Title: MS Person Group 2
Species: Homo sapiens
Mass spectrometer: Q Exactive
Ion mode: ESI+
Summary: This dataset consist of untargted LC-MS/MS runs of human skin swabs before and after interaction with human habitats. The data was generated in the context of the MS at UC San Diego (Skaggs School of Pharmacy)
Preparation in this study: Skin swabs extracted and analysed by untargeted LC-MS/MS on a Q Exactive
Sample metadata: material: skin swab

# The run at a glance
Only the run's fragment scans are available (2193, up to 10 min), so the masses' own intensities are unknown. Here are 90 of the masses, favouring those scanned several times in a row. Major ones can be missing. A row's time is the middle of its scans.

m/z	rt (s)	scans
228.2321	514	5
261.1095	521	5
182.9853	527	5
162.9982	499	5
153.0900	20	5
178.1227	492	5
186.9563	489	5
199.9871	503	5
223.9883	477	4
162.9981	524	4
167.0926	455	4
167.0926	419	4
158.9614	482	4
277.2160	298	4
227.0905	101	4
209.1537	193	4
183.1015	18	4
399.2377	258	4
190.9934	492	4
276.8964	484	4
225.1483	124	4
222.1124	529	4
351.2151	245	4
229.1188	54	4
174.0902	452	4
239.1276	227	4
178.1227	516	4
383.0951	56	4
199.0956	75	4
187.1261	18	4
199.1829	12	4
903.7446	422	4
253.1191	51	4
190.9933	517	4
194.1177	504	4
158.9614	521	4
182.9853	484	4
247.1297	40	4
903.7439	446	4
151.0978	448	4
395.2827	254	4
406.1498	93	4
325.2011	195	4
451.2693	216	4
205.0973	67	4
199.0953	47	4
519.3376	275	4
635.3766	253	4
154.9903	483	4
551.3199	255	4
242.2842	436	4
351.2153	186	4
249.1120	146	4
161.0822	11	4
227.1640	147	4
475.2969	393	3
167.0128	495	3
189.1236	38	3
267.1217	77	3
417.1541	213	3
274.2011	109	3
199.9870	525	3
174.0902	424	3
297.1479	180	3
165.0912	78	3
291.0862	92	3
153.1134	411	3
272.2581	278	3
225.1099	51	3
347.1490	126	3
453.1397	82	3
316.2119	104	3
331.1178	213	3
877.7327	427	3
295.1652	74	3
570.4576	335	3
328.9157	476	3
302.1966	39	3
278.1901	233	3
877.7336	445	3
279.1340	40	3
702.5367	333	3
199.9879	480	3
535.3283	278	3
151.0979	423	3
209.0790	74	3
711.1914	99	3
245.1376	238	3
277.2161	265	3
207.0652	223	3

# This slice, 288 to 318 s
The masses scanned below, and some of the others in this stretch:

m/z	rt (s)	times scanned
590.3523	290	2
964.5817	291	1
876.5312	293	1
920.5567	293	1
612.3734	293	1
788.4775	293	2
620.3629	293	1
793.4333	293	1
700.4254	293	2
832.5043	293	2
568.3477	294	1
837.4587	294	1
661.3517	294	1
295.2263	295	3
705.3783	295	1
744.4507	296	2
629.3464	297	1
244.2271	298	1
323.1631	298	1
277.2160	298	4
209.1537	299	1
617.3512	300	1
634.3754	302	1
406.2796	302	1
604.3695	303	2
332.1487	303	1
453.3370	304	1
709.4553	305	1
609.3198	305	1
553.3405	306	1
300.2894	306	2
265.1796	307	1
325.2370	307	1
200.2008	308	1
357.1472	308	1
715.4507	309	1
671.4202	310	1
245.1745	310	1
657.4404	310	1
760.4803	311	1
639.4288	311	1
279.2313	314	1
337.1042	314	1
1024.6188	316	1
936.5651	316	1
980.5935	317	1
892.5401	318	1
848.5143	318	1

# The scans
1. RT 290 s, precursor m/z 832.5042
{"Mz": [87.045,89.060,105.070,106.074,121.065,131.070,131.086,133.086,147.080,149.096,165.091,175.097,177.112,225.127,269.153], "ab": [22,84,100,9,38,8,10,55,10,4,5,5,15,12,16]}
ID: Likely formula C42H70O15 ([M+NH4]+, ion C42H74NO15+).
Fragment ions: 269.153 = C18H21O2+; 225.127 = C16H17O+; 177.112 = C8H17O4+; 175.097 = C8H15O4+; 165.091 = C10H13O2+; 149.096 = C10H13O+; 147.080 = C10H11O+; 133.086 = C6H13O3+; 131.086 = C10H11+; 131.070 = C6H11O3+; 121.065 = C8H9O+; 105.070 = C8H9+; 89.060 = C4H9O2+; 87.045 = C4H7O2+

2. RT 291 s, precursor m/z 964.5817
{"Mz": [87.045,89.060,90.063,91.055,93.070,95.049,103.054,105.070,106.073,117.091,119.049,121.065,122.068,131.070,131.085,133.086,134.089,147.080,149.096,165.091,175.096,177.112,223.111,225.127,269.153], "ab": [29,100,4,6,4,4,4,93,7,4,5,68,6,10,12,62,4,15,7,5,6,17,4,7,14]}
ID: Ion formula probably C48H86NO18+.
Fragment ions: 269.153 = C18H21O2+; 225.127 = C16H17O+; 223.111 = C16H15O+; 177.112 = C8H17O4+; 175.096 = C8H15O4+; 165.091 = C10H13O2+; 149.096 = C10H13O+; 147.080 = C10H11O+; 133.086 = C6H13O3+; 131.085 = C10H11+; 131.070 = C6H11O3+; 121.065 = C8H9O+; 119.049 = C8H7O+; 117.091 = C6H13O2+; 105.070 = C8H9+; 103.054 = C8H7+; 95.049 = C6H7O+; 93.070 = C7H9+; 91.055 = C7H7+; 89.060 = C4H9O2+; 87.045 = C4H7O2+

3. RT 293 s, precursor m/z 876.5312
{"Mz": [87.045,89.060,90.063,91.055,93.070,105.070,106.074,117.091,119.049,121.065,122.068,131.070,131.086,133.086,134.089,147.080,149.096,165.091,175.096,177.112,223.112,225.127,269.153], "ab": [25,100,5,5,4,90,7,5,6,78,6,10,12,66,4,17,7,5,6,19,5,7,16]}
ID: Likely formula C44H74O16 ([M+NH4]+, ion C44H78NO16+).
Fragment ions: 269.153 = C18H21O2+; 225.127 = C16H17O+; 223.112 = C16H15O+; 177.112 = C8H17O4+; 175.096 = C8H15O4+; 165.091 = C10H13O2+; 149.096 = C10H13O+; 147.080 = C10H11O+; 133.086 = C6H13O3+; 131.086 = C10H11+; 131.070 = C6H11O3+; 121.065 = C8H9O+; 119.049 = C8H7O+; 117.091 = C6H13O2+; 105.070 = C8H9+; 93.070 = C7H9+; 91.055 = C7H7+; 89.060 = C4H9O2+; 87.045 = C4H7O2+

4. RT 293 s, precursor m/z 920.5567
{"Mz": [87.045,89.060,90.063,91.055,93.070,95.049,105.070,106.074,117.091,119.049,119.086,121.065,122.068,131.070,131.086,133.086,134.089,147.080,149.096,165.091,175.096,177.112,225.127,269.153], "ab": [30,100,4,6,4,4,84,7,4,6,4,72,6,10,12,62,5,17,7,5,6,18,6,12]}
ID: Likely formula C46H78O17 ([M+NH4]+, ion C46H82NO17+).
Fragment ions: 269.153 = C18H21O2+; 225.127 = C16H17O+; 177.112 = C8H17O4+; 175.096 = C8H15O4+; 165.091 = C10H13O2+; 149.096 = C10H13O+; 147.080 = C10H11O+; 133.086 = C6H13O3+; 131.086 = C10H11+; 131.070 = C6H11O3+; 121.065 = C8H9O+; 119.086 = C9H11+; 119.049 = C8H7O+; 117.091 = C6H13O2+; 105.070 = C8H9+; 95.049 = C6H7O+; 93.070 = C7H9+; 91.055 = C7H7+; 89.060 = C4H9O2+; 87.045 = C4H7O2+

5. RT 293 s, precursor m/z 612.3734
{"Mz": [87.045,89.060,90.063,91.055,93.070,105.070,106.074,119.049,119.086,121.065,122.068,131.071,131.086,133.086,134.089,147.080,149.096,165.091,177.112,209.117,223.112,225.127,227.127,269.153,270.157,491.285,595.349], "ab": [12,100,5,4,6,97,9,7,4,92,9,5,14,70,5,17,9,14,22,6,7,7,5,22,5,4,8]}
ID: Likely formula C32H50O10 ([M+NH4]+, ion C32H54NO10+).
Fragment ions: 595.349 = C32H51O10+ loss of NH3; 491.285 = C24H43O10+ loss of C8H11N; 269.153 = C18H21O2+; 227.127 = C12H19O4+; 225.127 = C16H17O+; 223.112 = C16H15O+; 209.117 = C12H17O3+; 177.112 = C8H17O4+; 165.091 = C10H13O2+; 149.096 = C10H13O+; 147.080 = C10H11O+; 133.086 = C6H13O3+; 131.086 = C10H11+; 131.071 = C6H11O3+; 121.065 = C8H9O+; 119.086 = C9H11+; 119.049 = C8H7O+; 105.070 = C8H9+; 93.070 = C7H9+; 91.055 = C7H7+; 89.060 = C4H9O2+; 87.045 = C4H7O2+
Structure candidates for C32H50O10 [M+NH4]+, most likely first: CC(c1ccccc1)c1ccc(OCCOCCOCCOCCOCCOCCOCCOCCOCCO)cc1 (in silico), p=0.09; OCCOCCOCCOCCOCCOCCOCCOCCOCCOc1ccccc1CCc1ccccc1 (in silico), p=0.03; none of these, p=0.88

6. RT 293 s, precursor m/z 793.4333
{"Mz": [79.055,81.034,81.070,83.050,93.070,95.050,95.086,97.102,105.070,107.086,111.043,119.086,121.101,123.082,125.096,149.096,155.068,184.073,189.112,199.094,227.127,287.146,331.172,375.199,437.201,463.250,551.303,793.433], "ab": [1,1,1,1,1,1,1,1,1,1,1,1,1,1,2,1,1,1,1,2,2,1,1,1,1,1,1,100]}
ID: Fragments with one fitting formula: 149.096 C10H13O+, 121.101 C9H13+, 119.086 C9H11+, 107.086 C8H11+, 105.070 C8H9+, 97.102 C7H13+, 95.086 C7H11+, 95.050 C6H7O+, 93.070 C7H9+, 83.050 C5H7O+, 81.070 C6H9+, 81.034 C5H5O+, 79.055 C6H7+. No formula scored well. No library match.

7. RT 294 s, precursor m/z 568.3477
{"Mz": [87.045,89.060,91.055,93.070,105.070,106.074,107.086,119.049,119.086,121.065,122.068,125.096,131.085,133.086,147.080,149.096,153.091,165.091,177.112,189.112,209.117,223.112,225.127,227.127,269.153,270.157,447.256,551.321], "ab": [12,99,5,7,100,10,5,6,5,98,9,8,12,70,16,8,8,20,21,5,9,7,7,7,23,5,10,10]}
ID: Likely formula C30H46O9 ([M+NH4]+, ion C30H50NO9+).
Fragment ions: 551.321 = C30H47O9+ loss of NH3; 269.153 = C18H21O2+; 227.127 = C12H19O4+; 225.127 = C16H17O+; 223.112 = C16H15O+; 209.117 = C12H17O3+; 189.112 = C9H17O4+; 177.112 = C8H17O4+; 165.091 = C10H13O2+; 153.091 = C9H13O2+; 149.096 = C10H13O+; 147.080 = C10H11O+; 133.086 = C6H13O3+; 131.085 = C10H11+; 121.065 = C8H9O+; 119.086 = C9H11+; 119.049 = C8H7O+; 107.086 = C8H11+; 105.070 = C8H9+; 93.070 = C7H9+; 91.055 = C7H7+; 89.060 = C4H9O2+; 87.045 = C4H7O2+
Structure candidates for C30H46O9 [M+NH4]+, most likely first: CC(c1ccccc1)c1ccc(OCCOCCOCCOCCOCCOCCOCCOCCO)cc1 (in silico), p=0.10; none of these, p=0.90

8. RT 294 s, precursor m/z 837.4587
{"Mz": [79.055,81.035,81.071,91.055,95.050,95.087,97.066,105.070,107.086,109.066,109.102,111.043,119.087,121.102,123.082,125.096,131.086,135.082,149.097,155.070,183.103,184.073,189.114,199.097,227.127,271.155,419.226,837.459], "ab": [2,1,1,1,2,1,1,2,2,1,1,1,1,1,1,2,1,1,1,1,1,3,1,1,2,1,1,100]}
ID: Comes out with scan 1, and together they fit one molecule, C42H70O15, as [M+NH4]+ there and [M+Na]+ here. Without that clue: Fragments with one fitting formula: 131.086 C10H11+, 107.086 C8H11+, 105.070 C8H9+, 95.050 C6H7O+, 79.055 C6H7+. No formula scored well. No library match.

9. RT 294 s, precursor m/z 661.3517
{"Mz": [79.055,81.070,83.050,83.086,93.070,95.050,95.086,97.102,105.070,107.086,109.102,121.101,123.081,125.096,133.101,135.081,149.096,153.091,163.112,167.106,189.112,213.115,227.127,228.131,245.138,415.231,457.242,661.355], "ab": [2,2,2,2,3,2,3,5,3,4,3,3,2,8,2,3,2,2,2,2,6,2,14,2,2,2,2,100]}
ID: Fragments with one fitting formula: 163.112 C11H15O+, 133.101 C10H13+, 121.101 C9H13+, 109.102 C8H13+, 107.086 C8H11+, 105.070 C8H9+, 97.102 C7H13+, 95.086 C7H11+, 95.050 C6H7O+, 93.070 C7H9+, 83.086 C6H11+, 83.050 C5H7O+, 81.070 C6H9+, 79.055 C6H7+. No formula scored well. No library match.

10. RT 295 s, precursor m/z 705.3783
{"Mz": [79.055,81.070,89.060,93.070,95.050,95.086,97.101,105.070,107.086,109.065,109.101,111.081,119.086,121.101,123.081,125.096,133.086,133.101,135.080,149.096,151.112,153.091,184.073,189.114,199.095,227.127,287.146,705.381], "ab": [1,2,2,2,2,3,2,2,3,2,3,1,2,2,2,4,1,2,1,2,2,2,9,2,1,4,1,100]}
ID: Fragments with one fitting formula: 151.112 C10H15O+, 133.101 C10H13+, 133.086 C6H13O3+, 121.101 C9H13+, 119.086 C9H11+, 111.081 C7H11O+, 109.101 C8H13+, 109.065 C7H9O+, 107.086 C8H11+, 105.070 C8H9+, 97.101 C7H13+, 95.086 C7H11+, 95.050 C6H7O+, 93.070 C7H9+, 89.060 C4H9O2+, 81.070 C6H9+, 79.055 C6H7+. Commonly read as 89.060 (polyethylene glycol unit), though other structures fit. No formula scored well. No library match.

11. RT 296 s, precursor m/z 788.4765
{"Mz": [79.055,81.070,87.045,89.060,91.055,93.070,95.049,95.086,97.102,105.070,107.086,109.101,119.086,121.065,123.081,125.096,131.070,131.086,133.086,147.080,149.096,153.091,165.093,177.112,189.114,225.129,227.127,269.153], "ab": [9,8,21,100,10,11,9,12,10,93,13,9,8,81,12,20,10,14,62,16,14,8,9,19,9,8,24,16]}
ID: Ion formula probably C40H70NO14+. This scan alone may not settle the call.
Fragment ions: 269.153 = C18H21O2+; 227.127 = C12H19O4+; 177.112 = C8H17O4+; 153.091 = C9H13O2+; 149.096 = C10H13O+; 147.080 = C10H11O+; 133.086 = C6H13O3+; 131.086 = C10H11+; 131.070 = C6H11O3+; 121.065 = C8H9O+; 119.086 = C9H11+; 109.101 = C8H13+; 107.086 = C8H11+; 105.070 = C8H9+; 97.102 = C7H13+; 95.086 = C7H11+; 95.049 = C6H7O+; 93.070 = C7H9+; 91.055 = C7H7+; 89.060 = C4H9O2+; 87.045 = C4H7O2+; 81.070 = C6H9+; 79.055 = C6H7+

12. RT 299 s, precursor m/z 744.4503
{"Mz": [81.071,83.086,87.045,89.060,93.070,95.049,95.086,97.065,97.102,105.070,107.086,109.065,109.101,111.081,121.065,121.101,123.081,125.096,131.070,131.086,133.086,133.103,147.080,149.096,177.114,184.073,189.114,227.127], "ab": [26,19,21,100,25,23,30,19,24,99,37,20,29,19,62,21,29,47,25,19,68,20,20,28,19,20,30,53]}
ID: Ion formula probably C38H66NO13+.
Fragment ions: 227.127 = C12H19O4+; 189.114 = C12H15NO+•; 177.114 = C11H15NO+•; 149.096 = C10H13O+; 147.080 = C10H11O+; 133.086 = C6H13O3+; 131.086 = C10H11+; 131.070 = C6H11O3+; 121.101 = C9H13+; 121.065 = C8H9O+; 111.081 = C7H11O+; 109.101 = C8H13+; 109.065 = C7H9O+; 107.086 = C8H11+; 105.070 = C8H9+; 97.102 = C7H13+; 97.065 = C6H9O+; 95.086 = C7H11+; 95.049 = C6H7O+; 93.070 = C7H9+; 89.060 = C4H9O2+; 87.045 = C4H7O2+; 83.086 = C6H11+; 81.071 = C6H9+

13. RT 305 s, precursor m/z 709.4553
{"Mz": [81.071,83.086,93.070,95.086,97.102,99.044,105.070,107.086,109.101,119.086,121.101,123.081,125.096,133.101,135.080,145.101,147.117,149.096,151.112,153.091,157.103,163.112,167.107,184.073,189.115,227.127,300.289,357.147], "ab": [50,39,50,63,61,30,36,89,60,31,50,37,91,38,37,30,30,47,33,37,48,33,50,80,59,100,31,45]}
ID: Fragments with one fitting formula: 163.112 C11H15O+, 147.117 C11H15+, 145.101 C11H13+, 133.101 C10H13+, 121.101 C9H13+, 119.086 C9H11+, 109.101 C8H13+, 107.086 C8H11+, 105.070 C8H9+, 99.044 C5H7O2+, 97.102 C7H13+, 95.086 C7H11+, 93.070 C7H9+, 83.086 C6H11+, 81.071 C6H9+. No formula scored well. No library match. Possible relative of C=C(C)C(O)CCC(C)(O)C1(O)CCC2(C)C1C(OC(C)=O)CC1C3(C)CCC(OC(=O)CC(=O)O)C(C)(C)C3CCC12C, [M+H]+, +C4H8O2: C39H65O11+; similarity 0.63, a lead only.

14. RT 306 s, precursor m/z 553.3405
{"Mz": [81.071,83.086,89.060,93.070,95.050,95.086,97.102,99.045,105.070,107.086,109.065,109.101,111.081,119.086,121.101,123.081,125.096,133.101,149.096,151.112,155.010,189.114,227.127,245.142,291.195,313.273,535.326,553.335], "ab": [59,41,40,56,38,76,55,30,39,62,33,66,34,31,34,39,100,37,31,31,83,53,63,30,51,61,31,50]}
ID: Ion formula probably C30H49O9+.
Fragment ions: 553.335 = C30H49O9+ (precursor); 535.326 = C30H47O8+ loss of H2O; 313.273 = C19H37O3+; 291.195 = C18H27O3+; 227.127 = C12H19O4+; 151.112 = C10H15O+; 149.096 = C10H13O+; 133.101 = C10H13+; 121.101 = C9H13+; 119.086 = C9H11+; 111.081 = C7H11O+; 109.101 = C8H13+; 109.065 = C7H9O+; 107.086 = C8H11+; 105.070 = C8H9+; 99.045 = C5H7O2+; 97.102 = C7H13+; 95.086 = C7H11+; 95.050 = C6H7O+; 93.070 = C7H9+; 89.060 = C4H9O2+; 83.086 = C6H11+; 81.071 = C6H9+

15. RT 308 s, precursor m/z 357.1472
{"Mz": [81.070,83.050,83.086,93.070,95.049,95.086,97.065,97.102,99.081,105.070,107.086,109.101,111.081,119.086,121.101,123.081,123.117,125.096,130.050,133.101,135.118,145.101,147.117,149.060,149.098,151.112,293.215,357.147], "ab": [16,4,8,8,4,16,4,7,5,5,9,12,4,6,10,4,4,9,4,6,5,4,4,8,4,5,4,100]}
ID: Fragments with one fitting formula: 151.112 C10H15O+, 147.117 C11H15+, 145.101 C11H13+, 133.101 C10H13+, 130.050 C5H8NO3+, 123.117 C9H15+, 121.101 C9H13+, 119.086 C9H11+, 111.081 C7H11O+, 109.101 C8H13+, 107.086 C8H11+, 105.070 C8H9+, 99.081 C6H11O+, 97.102 C7H13+, 97.065 C6H9O+, 95.086 C7H11+, 95.049 C6H7O+, 93.070 C7H9+, 83.086 C6H11+, 81.070 C6H9+. No formula scored well. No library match.

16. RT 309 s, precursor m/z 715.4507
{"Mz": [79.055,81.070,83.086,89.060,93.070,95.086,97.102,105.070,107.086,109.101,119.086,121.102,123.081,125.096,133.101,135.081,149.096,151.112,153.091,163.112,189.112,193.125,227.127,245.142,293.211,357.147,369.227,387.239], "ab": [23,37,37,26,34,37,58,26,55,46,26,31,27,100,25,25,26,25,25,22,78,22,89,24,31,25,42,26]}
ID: Fragments with one fitting formula: 151.112 C10H15O+, 149.096 C10H13O+, 133.101 C10H13+, 121.102 C9H13+, 119.086 C9H11+, 109.101 C8H13+, 107.086 C8H11+, 105.070 C8H9+, 97.102 C7H13+, 95.086 C7H11+, 93.070 C7H9+, 89.060 C4H9O2+, 83.086 C6H11+, 81.070 C6H9+, 79.055 C6H7+. Commonly read as 89.060 (polyethylene glycol unit), though other structures fit. No formula scored well. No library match.

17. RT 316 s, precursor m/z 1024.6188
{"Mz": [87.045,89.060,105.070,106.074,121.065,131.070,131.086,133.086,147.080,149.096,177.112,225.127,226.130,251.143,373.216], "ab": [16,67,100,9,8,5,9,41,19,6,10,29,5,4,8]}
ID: Fragments with one fitting formula: 149.096 C10H13O+, 133.086 C6H13O3+, 131.086 C10H11+, 121.065 C8H9O+, 105.070 C8H9+, 89.060 C4H9O2+, 87.045 C4H7O2+. Commonly read as 133.086 (polyethylene glycol unit), 89.060 (polyethylene glycol unit), though other structures fit. No formula scored well. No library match.

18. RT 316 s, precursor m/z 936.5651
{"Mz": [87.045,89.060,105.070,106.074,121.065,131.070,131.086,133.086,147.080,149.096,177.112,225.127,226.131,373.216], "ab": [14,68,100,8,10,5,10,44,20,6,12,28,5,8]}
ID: Ion formula probably C50H82NO15+.
Fragment ions: 373.216 = C26H29O2+; 225.127 = C16H17O+; 177.112 = C8H17O4+; 149.096 = C10H13O+; 147.080 = C10H11O+; 133.086 = C6H13O3+; 131.086 = C10H11+; 131.070 = C6H11O3+; 121.065 = C8H9O+; 105.070 = C8H9+; 89.060 = C4H9O2+; 87.045 = C4H7O2+

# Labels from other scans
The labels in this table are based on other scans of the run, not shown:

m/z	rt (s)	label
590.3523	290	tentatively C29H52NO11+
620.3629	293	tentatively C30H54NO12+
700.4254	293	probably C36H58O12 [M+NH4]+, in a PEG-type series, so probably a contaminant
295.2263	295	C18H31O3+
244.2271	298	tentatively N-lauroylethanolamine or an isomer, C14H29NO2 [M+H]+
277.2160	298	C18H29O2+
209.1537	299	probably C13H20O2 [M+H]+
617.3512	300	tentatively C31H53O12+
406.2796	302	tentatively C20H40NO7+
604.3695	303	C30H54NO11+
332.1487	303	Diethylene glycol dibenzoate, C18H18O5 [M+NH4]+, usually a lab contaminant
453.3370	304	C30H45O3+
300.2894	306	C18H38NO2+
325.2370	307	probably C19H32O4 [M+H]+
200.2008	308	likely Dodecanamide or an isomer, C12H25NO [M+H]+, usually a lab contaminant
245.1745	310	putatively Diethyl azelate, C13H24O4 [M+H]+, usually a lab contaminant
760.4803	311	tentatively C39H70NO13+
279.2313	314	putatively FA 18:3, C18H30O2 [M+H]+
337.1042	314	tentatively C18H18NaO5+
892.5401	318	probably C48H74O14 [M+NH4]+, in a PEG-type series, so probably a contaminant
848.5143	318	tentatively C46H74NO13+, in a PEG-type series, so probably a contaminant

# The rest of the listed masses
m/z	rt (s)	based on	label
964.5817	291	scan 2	tentatively C48H86NO18+, in a PEG-type series, so probably a contaminant
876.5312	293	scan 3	probably C44H74O16 [M+NH4]+, in a PEG-type series, so probably a contaminant
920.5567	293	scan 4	probably C46H78O17 [M+NH4]+, in a PEG-type series, so probably a contaminant
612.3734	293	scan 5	probably C32H50O10 [M+NH4]+, in a PEG-type series, so probably a contaminant
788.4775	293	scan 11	tentatively C40H70NO14+, in a PEG-type series, so probably a contaminant
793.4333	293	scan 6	unlabelled
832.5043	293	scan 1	probably C42H70O15 [M+NH4]+, in a PEG-type series, so probably a contaminant
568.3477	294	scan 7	probably C30H46O9 [M+NH4]+, in a PEG-type series, so probably a contaminant
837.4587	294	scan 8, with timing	probably [M+Na]+ of the molecule that gives 832.5043 (C42H70O15), in a PEG-type series, so probably a contaminant
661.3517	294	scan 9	unlabelled
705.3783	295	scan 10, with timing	probably [M+Na]+ of the molecule that gives 700.4254 (C36H58O12), in a PEG-type series, so probably a contaminant
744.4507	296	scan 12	tentatively C38H66NO13+, in a PEG-type series, so probably a contaminant
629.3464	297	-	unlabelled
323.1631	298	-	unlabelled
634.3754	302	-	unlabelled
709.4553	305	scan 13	unlabelled
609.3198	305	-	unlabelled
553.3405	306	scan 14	tentatively C30H49O9+
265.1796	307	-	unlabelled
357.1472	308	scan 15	unlabelled
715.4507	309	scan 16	unlabelled
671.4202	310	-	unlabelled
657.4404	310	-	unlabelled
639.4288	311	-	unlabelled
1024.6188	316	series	likely an ethoxylated polymer, in a series 44.026 Da apart in neutral mass
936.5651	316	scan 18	tentatively C50H82NO15+, in a PEG-type series, so probably a contaminant
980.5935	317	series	likely an ethoxylated polymer, in a series 44.026 Da apart in neutral mass

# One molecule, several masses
- At 293 s, 2 masses probably come from one molecule, C36H58O12, in a PEG-type series, so probably a contaminant: 700.4254 [M+NH4]+ and 705.3783 [M+Na]+.
- At 293 s, 2 masses probably come from one molecule, C42H70O15, in a PEG-type series, so probably a contaminant: 832.5043 [M+NH4]+ and 837.4587 [M+Na]+.